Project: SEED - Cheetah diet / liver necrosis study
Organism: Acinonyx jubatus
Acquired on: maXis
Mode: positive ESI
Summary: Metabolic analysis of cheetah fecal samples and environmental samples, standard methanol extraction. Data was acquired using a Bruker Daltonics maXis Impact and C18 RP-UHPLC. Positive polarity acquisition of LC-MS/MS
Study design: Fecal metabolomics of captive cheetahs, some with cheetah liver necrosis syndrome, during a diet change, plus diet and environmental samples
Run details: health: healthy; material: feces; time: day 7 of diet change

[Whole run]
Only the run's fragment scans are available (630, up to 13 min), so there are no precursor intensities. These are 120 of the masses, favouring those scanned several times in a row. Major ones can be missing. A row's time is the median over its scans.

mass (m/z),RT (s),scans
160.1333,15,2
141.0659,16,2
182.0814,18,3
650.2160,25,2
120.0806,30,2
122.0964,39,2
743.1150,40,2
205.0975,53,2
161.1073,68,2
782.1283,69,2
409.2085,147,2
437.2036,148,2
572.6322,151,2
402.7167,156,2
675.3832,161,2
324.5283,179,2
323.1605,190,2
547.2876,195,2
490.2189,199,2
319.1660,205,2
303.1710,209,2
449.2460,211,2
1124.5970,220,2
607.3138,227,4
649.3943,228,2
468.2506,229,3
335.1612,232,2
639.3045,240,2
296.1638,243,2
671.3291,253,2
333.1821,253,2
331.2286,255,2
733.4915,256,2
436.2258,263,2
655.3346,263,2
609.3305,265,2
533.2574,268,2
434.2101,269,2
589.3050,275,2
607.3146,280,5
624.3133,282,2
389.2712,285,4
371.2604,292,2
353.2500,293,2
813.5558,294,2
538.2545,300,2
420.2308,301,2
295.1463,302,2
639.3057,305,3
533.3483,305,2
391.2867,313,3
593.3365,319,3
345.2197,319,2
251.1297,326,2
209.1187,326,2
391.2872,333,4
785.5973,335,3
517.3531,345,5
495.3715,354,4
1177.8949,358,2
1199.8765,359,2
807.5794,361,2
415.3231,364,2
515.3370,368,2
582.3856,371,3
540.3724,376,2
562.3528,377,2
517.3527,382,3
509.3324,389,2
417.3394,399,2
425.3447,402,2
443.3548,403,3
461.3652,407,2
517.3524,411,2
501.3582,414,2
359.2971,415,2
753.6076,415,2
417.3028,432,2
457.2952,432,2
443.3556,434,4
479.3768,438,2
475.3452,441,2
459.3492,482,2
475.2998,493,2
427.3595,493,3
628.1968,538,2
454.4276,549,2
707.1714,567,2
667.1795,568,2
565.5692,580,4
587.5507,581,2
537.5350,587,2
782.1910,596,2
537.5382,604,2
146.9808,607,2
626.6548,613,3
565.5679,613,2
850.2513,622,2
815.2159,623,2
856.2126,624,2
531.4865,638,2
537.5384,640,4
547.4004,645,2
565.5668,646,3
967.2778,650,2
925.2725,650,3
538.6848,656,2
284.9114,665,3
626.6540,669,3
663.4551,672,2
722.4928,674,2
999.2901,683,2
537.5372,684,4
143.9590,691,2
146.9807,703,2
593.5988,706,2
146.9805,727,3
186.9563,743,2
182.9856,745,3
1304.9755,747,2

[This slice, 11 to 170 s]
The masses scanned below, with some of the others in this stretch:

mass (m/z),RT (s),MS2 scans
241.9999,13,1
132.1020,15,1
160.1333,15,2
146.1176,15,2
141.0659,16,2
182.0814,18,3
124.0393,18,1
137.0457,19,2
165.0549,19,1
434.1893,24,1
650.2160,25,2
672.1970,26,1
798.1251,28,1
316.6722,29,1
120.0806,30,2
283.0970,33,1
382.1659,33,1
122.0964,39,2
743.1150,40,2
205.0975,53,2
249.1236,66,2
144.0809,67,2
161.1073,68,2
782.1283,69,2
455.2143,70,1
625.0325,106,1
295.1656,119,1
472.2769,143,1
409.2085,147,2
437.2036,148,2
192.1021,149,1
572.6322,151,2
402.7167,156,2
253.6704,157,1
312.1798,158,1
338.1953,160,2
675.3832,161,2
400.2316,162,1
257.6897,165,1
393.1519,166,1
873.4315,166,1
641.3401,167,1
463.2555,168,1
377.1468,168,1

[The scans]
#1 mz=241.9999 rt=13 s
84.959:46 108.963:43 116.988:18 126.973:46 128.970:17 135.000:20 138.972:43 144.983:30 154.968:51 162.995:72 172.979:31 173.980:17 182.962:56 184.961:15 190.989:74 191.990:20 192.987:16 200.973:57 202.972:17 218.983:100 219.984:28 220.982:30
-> Likely inorganic or metal-containing ion. Confidence 0.65.

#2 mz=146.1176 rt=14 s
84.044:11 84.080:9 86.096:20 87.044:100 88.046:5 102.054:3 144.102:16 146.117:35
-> [M]+ of C7H16NO2; best candidate, uncertain: Acetylcholine, CC(=O)OCC[N+](C)(C)C. Confidence 0.56.
Peak assignments: 84.044 C4H6NO+ | 84.080 C5H10N+ (loss of C2H6O2) | 86.096 C5H12N+ (loss of C2H4O2) | 87.044 C4H7O2+ (loss of C3H9N) | 146.117 C7H16NO2+ precursor
Chance of each structure for C7H16NO2 [M]+: Acetylcholine, CC(=O)OCC[N+](C)(C)C 0.56 | Deoxycarnitine, C[N+](C)(C)CCCC(=O)O 0.09 | something else 0.35

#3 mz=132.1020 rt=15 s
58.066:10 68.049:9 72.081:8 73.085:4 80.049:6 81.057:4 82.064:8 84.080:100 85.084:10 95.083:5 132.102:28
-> Likely formula C6H13NO2 ([M+H]+, ion C6H14NO2+). This scan alone may not settle the call. Confidence 0.84.
Peak assignments: 58.066 C3H8N+ (loss of C3H6O2) | 68.049 C4H6N+ | 72.081 C4H10N+ (loss of C2H4O2) | 84.080 C5H10N+ (loss of CH4O2) | 132.102 C6H14NO2+ precursor

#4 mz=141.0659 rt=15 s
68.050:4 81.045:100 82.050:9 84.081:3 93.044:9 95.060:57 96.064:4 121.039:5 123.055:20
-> Likely imidazole propionate, O=C(O)CCc1c[nH]cn1 (C6H8N2O2, [M+H]+). Confidence 0.70. Class: Azoles.
Peak assignments: 68.050 C4H6N+ (loss of C2H3NO2) | 81.045 C4H5N2+ (piece *Cc1c[nH]cn1) | 95.060 C5H7N2+ (loss of CH2O2) | 123.055 C6H7N2O+ (loss of H2O)
Chance of each structure for C6H8N2O2 [M+H]+: imidazole propionate, O=C(O)CCc1c[nH]cn1 0.70 | something else 0.30

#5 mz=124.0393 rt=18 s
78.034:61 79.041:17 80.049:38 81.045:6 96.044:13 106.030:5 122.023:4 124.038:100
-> [M+H]+ of nicotinic acid (C6H5NO2); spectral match. O=C(O)c1cccnc1. Class: Pyridines and derivatives.
Peak assignments: 78.034 C5H4N+ (loss of CH2O2) | 80.049 C5H6N+ (loss of CO2) | 106.030 C6H4NO+ (loss of H2O)

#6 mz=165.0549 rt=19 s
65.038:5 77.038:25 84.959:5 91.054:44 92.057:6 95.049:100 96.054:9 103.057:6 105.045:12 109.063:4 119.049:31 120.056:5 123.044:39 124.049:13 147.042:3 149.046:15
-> Ion formula probably C9H9O3+. This scan alone may not settle the call. Confidence 0.73.
Peak assignments: 65.038 C5H5+ | 91.054 C7H7+ (loss of C2H2O3) | 95.049 C6H7O+ (loss of C3H2O2) | 119.049 C8H7O+ (loss of CH2O2)

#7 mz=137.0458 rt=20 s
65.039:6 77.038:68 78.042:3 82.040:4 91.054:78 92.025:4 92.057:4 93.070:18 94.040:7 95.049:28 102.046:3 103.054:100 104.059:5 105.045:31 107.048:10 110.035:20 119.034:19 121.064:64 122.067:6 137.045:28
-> The ion is C5H5N4O+. Some main peaks are unassigned, so the spectrum may be mixed.

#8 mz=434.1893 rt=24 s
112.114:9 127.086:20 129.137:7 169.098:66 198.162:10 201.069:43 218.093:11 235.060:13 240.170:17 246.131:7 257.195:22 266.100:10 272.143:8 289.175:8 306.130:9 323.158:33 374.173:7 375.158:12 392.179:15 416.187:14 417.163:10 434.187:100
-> Precursor loses NH3 to 417.163, C2H2O to 392.179.

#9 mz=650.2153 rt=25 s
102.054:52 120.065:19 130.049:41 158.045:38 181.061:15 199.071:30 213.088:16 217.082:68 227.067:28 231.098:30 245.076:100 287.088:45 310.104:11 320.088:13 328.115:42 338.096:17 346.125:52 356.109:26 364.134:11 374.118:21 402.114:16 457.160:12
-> Likely formula C24H35N5O16 ([M+H]+, ion C24H36N5O16+). Confidence 0.96.
Peak assignments: 158.045 C6H8NO4+ | 181.061 C8H9N2O3+ | 199.071 C8H11N2O4+ | 213.088 C9H13N2O4+ | 217.082 C8H13N2O5+ | 227.067 C9H11N2O5+ | 231.098 C9H15N2O5+ | 310.104 C13H16N3O6+ | 320.088 C14H14N3O6+ | 328.115 C13H18N3O7+ | 346.125 C13H20N3O8+ | 356.109 C14H18N3O8+ | 374.118 C9H20N5O11+
Chance of each structure for C24H35N5O16 [M+H]+: CC(=O)NC(CC(=O)O)C(=O)NC(CCC(=O)O)C(=O)NC(CC(=O)O)C(=O)NC(CCC(=O)O)C(=O)NC(C(=O)O)C(C)O (in silico) 0.19 | something else 0.81

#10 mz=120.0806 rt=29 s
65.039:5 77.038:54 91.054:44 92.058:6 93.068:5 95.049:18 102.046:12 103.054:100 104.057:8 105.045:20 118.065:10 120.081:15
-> Precursor loses NH3 to 103.054. By mass alone: 118.065 C8H8N+, 91.054 C7H7+, 65.039 C5H5+. Possible markers: 91.054 (benzyl or tropylium).

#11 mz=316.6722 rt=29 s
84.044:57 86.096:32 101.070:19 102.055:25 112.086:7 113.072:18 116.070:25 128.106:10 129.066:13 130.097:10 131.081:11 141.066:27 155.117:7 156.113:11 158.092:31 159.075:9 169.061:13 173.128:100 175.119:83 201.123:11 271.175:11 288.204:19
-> By mass alone: 113.072 C5H9N2O+, 102.055 C4H8NO2+, 86.096 C5H12N+, 84.044 C4H6NO+. Possible markers: 86.096 (leucine or isoleucine immonium), 84.044 (glutamate or glutamine fragment).

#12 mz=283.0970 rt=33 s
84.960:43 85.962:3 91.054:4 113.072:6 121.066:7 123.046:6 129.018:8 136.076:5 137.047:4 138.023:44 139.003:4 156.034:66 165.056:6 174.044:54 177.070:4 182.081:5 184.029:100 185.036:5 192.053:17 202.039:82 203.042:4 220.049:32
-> Reads as calcium adduct ion (CaC11H19N2O4+). Confidence 0.78.

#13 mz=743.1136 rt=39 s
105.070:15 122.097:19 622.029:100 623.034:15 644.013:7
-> By mass alone: 122.097 C8H12N+, 105.070 C8H9+.

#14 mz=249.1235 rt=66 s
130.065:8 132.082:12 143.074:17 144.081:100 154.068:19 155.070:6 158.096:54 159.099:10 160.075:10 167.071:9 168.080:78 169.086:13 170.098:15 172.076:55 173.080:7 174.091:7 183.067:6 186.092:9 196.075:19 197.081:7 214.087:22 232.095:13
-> By mass alone: 170.098 C12H12N+, 158.096 C11H12N+, 130.065 C9H8N+.

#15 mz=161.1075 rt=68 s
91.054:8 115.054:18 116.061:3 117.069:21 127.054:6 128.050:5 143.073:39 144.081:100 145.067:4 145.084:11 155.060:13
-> Likely Tryptamine, NCCc1c[nH]c2ccccc12 (C10H12N2, [M+H]+). Confidence 0.83. Class: Indoles and derivatives.
Peak assignments: 91.054 C7H7+ (loss of C3H6N2) | 115.054 C9H7+ (loss of CH6N2) | 143.073 C10H9N+• | 144.081 C10H10N+ (loss of NH3)
Chance of each structure for C10H12N2 [M+H]+: Tryptamine, NCCc1c[nH]c2ccccc12 0.83 | something else 0.17

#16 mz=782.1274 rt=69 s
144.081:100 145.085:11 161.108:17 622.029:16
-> By mass alone: 161.108 C10H13N2+, 144.081 C10H10N+.

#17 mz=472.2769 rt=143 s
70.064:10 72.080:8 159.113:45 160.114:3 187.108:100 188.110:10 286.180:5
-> Ion formula probably C21H38N5O7+. Confidence 0.53.
Peak assignments: 70.064 C4H8N+ | 159.113 C7H15N2O2+ | 187.108 C8H15N2O3+ | 286.180 C18H24NO2+

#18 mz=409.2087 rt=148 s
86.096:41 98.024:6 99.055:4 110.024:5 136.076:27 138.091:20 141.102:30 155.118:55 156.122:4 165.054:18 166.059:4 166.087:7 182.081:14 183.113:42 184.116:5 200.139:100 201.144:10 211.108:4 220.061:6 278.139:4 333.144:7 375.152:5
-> Tentatively Asn-Leu-Tyr, CC(C)CC(NC(=O)C(N)CC(N)=O)C(=O)NC(Cc1ccc(O)cc1)C(=O)O or a related isomer (C19H28N4O6, [M+H]+). Confidence 0.52. Class: Polypeptides.
Peak assignments: 86.096 C5H12N+ | 98.024 C4H4NO2+ | 110.024 C5H4NO2+ | 136.076 C8H10NO+ | 138.091 C8H12NO+ | 141.102 C7H13N2O+ | 155.118 C8H15N2O+ | 165.054 C7H7N3O2+• | 166.087 C9H12NO2+ | 182.081 C9H12NO3+ | 183.113 C9H15N2O2+ | 200.139 C9H18N3O2+ | 220.061 C11H10NO4+
Chance of each structure for C19H28N4O6 [M+H]+: Asn-Leu-Tyr, CC(C)CC(NC(=O)C(N)CC(N)=O)C(=O)NC(Cc1ccc(O)cc1)C(=O)O 0.42 | Asn-Ile-Tyr, CCC(C)C(NC(=O)C(N)CC(N)=O)C(=O)NC(Cc1ccc(O)cc1)C(=O)O 0.10 | something else 0.48

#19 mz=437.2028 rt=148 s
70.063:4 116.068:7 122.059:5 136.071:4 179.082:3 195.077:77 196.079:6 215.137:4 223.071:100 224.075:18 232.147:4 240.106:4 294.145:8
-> Ion formula probably C20H29N4O7+. Confidence 0.58.
Peak assignments: 195.077 C9H11N2O3+ | 223.071 C10H11N2O4+

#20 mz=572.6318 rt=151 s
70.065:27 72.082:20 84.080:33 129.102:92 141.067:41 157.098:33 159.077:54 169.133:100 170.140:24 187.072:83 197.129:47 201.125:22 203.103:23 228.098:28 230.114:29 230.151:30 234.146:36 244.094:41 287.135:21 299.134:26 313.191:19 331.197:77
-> By mass alone: 159.077 C6H11N2O3+, 141.067 C6H9N2O2+, 70.065 C4H8N+. Possible markers: 70.065 (proline immonium).

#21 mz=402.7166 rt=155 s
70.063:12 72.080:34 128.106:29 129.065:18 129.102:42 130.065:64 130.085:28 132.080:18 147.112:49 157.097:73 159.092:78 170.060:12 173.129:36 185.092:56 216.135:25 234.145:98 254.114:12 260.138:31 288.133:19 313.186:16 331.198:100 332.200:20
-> By mass alone: 159.092 C10H11N2+, 130.065 C9H8N+, 72.080 C4H10N+. Possible markers: 159.092 (tryptophan immonium), 130.065 (indole methylene).

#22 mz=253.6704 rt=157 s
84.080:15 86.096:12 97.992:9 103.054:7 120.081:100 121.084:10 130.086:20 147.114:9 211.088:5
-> Unassigned.

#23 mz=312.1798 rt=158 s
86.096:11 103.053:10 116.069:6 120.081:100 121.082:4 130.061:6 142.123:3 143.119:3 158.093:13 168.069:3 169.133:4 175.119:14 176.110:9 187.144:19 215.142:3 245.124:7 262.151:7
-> By mass alone: 120.081 C8H10N+, 86.096 C5H12N+. Possible markers: 120.081 (phenylalanine immonium).

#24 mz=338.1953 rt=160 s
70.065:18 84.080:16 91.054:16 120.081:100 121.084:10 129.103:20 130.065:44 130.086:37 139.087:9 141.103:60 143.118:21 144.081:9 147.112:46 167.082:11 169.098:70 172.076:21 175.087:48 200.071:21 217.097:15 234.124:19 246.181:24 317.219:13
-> Ion formula probably C16H29NNaO5+. Another ion of the same compound would help confirm this.

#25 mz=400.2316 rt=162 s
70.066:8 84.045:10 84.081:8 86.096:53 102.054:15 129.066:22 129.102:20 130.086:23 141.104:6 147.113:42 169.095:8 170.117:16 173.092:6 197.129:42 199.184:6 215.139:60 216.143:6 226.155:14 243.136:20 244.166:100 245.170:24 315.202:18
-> By mass alone: 147.113 C6H15N2O2+, 129.066 C5H9N2O2+, 86.096 C5H12N+, 84.081 C5H10N+, 84.045 C4H6NO+, 70.066 C4H8N+. Possible markers: 86.096 (leucine or isoleucine immonium).

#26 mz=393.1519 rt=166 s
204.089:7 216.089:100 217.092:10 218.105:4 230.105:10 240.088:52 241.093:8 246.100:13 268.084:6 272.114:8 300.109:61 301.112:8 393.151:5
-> [M+H]+ of C16H20N6O6; best candidate, uncertain: COC(=O)NC(C(=O)OC)C(O)Cc1c(C)nc2n(C)c3nc[nH]c3c(=O)n12. Confidence 0.66. Class: Carboxylic acids and derivatives.
Peak assignments: 204.089 C9H10N5O+ | 218.105 C10H12N5O+ | 230.105 C11H12N5O+ | 246.100 C11H12N5O2+ | 268.084 C13H10N5O2+ | 300.109 C11H16N4O6+• | 393.151 C16H21N6O6+ precursor
Chance of each structure for C16H20N6O6 [M+H]+: COC(=O)NC(C(=O)OC)C(O)Cc1c(C)nc2n(C)c3nc[nH]c3c(=O)n12 0.66 | COC(=O)NC(CC(O)c1c(C)nc2n(C)c3nc[nH]c3c(=O)n12)C(=O)OC (in silico) 0.03 | something else 0.31

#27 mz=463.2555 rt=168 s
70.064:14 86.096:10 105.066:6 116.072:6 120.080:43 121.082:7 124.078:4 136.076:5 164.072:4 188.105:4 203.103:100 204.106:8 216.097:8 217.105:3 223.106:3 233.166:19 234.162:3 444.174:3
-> Likely formula C23H34N4O6 ([M+H]+, ion C23H35N4O6+). Confidence 0.97. Class: Polypeptides.
Peak assignments: 86.096 C5H12N+ | 105.066 C3H9N2O2+ | 116.072 C5H10NO2+ | 136.076 C8H10NO+ | 203.103 C8H15N2O4+ | 233.166 C14H21N2O+
Chance of each structure for C23H34N4O6 [M+H]+: CCC(C)C(NC(=O)C(N)Cc1ccccc1)C(=O)N1CCCC1C(=O)NC(CO)C(=O)O (in silico) 0.07 | CC(C)CC(NC(=O)C(N)Cc1ccccc1)C(=O)N1CCCC1C(=O)NC(CO)C(=O)O (in silico) 0.03 | something else 0.90

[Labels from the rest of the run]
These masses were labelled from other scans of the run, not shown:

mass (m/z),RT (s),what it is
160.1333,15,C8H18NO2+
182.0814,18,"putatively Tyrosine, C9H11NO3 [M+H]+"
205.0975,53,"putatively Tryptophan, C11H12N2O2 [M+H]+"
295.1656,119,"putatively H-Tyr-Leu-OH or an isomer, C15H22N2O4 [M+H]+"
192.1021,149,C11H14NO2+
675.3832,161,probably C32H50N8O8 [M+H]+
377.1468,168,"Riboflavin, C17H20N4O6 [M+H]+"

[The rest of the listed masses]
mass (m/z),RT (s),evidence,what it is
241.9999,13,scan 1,probably an inorganic or metal-containing ion
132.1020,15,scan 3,probably C6H13NO2 [M+H]+
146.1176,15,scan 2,"tentatively Acetylcholine, C7H16NO2 [M]+"
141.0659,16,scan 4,"likely imidazole propionate, C6H8N2O2 [M+H]+"
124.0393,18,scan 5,"putatively nicotinic acid, C6H5NO2 [M+H]+"
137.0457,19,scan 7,probably C5H5N4O+ (the spectrum may be mixed)
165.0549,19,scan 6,tentatively C9H9O3+
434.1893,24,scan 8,unlabelled
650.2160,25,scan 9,probably C24H35N5O16 [M+H]+
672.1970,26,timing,probably [M+Na]+ of the molecule that gives 650.2160 (C24H35N5O16)
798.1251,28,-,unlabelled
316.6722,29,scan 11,unlabelled
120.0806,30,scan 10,unlabelled
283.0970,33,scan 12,probably a calcium adduct ion
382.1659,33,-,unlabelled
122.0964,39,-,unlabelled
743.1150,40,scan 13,unlabelled
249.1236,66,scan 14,unlabelled
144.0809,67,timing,probably [M+H-NH3]+ of the molecule that gives 161.1073 (likely Tryptamine)
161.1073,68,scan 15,"likely Tryptamine, C10H12N2 [M+H]+"
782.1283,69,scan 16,unlabelled
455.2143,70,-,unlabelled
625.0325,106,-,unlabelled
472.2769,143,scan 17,tentatively C21H38N5O7+
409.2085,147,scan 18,"tentatively Asn-Leu-Tyr or an isomer, C19H28N4O6 [M+H]+"
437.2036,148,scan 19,tentatively C20H29N4O7+
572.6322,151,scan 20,unlabelled
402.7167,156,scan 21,unlabelled
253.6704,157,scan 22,unlabelled
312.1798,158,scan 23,unlabelled
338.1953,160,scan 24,tentatively C16H29NNaO5+
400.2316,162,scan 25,unlabelled
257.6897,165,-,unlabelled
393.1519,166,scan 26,"tentatively COC(=O)NC(C(=O)OC)C(O)Cc1c(C)nc2n(C)c3nc[nH]c3c(=O)n12, C16H20N6O6 [M+H]+"
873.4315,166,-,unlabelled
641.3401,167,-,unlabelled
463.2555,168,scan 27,probably C23H34N4O6 [M+H]+

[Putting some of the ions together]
- At 25 s, 2 masses probably come from one molecule, C24H35N5O16: 650.2160 [M+H]+ and 672.1970 [M+Na]+.
- At 68 s, 2 masses probably come from one molecule, likely Tryptamine (C10H12N2): 161.1073 [M+H]+ and 144.0809 [M+H-NH3]+.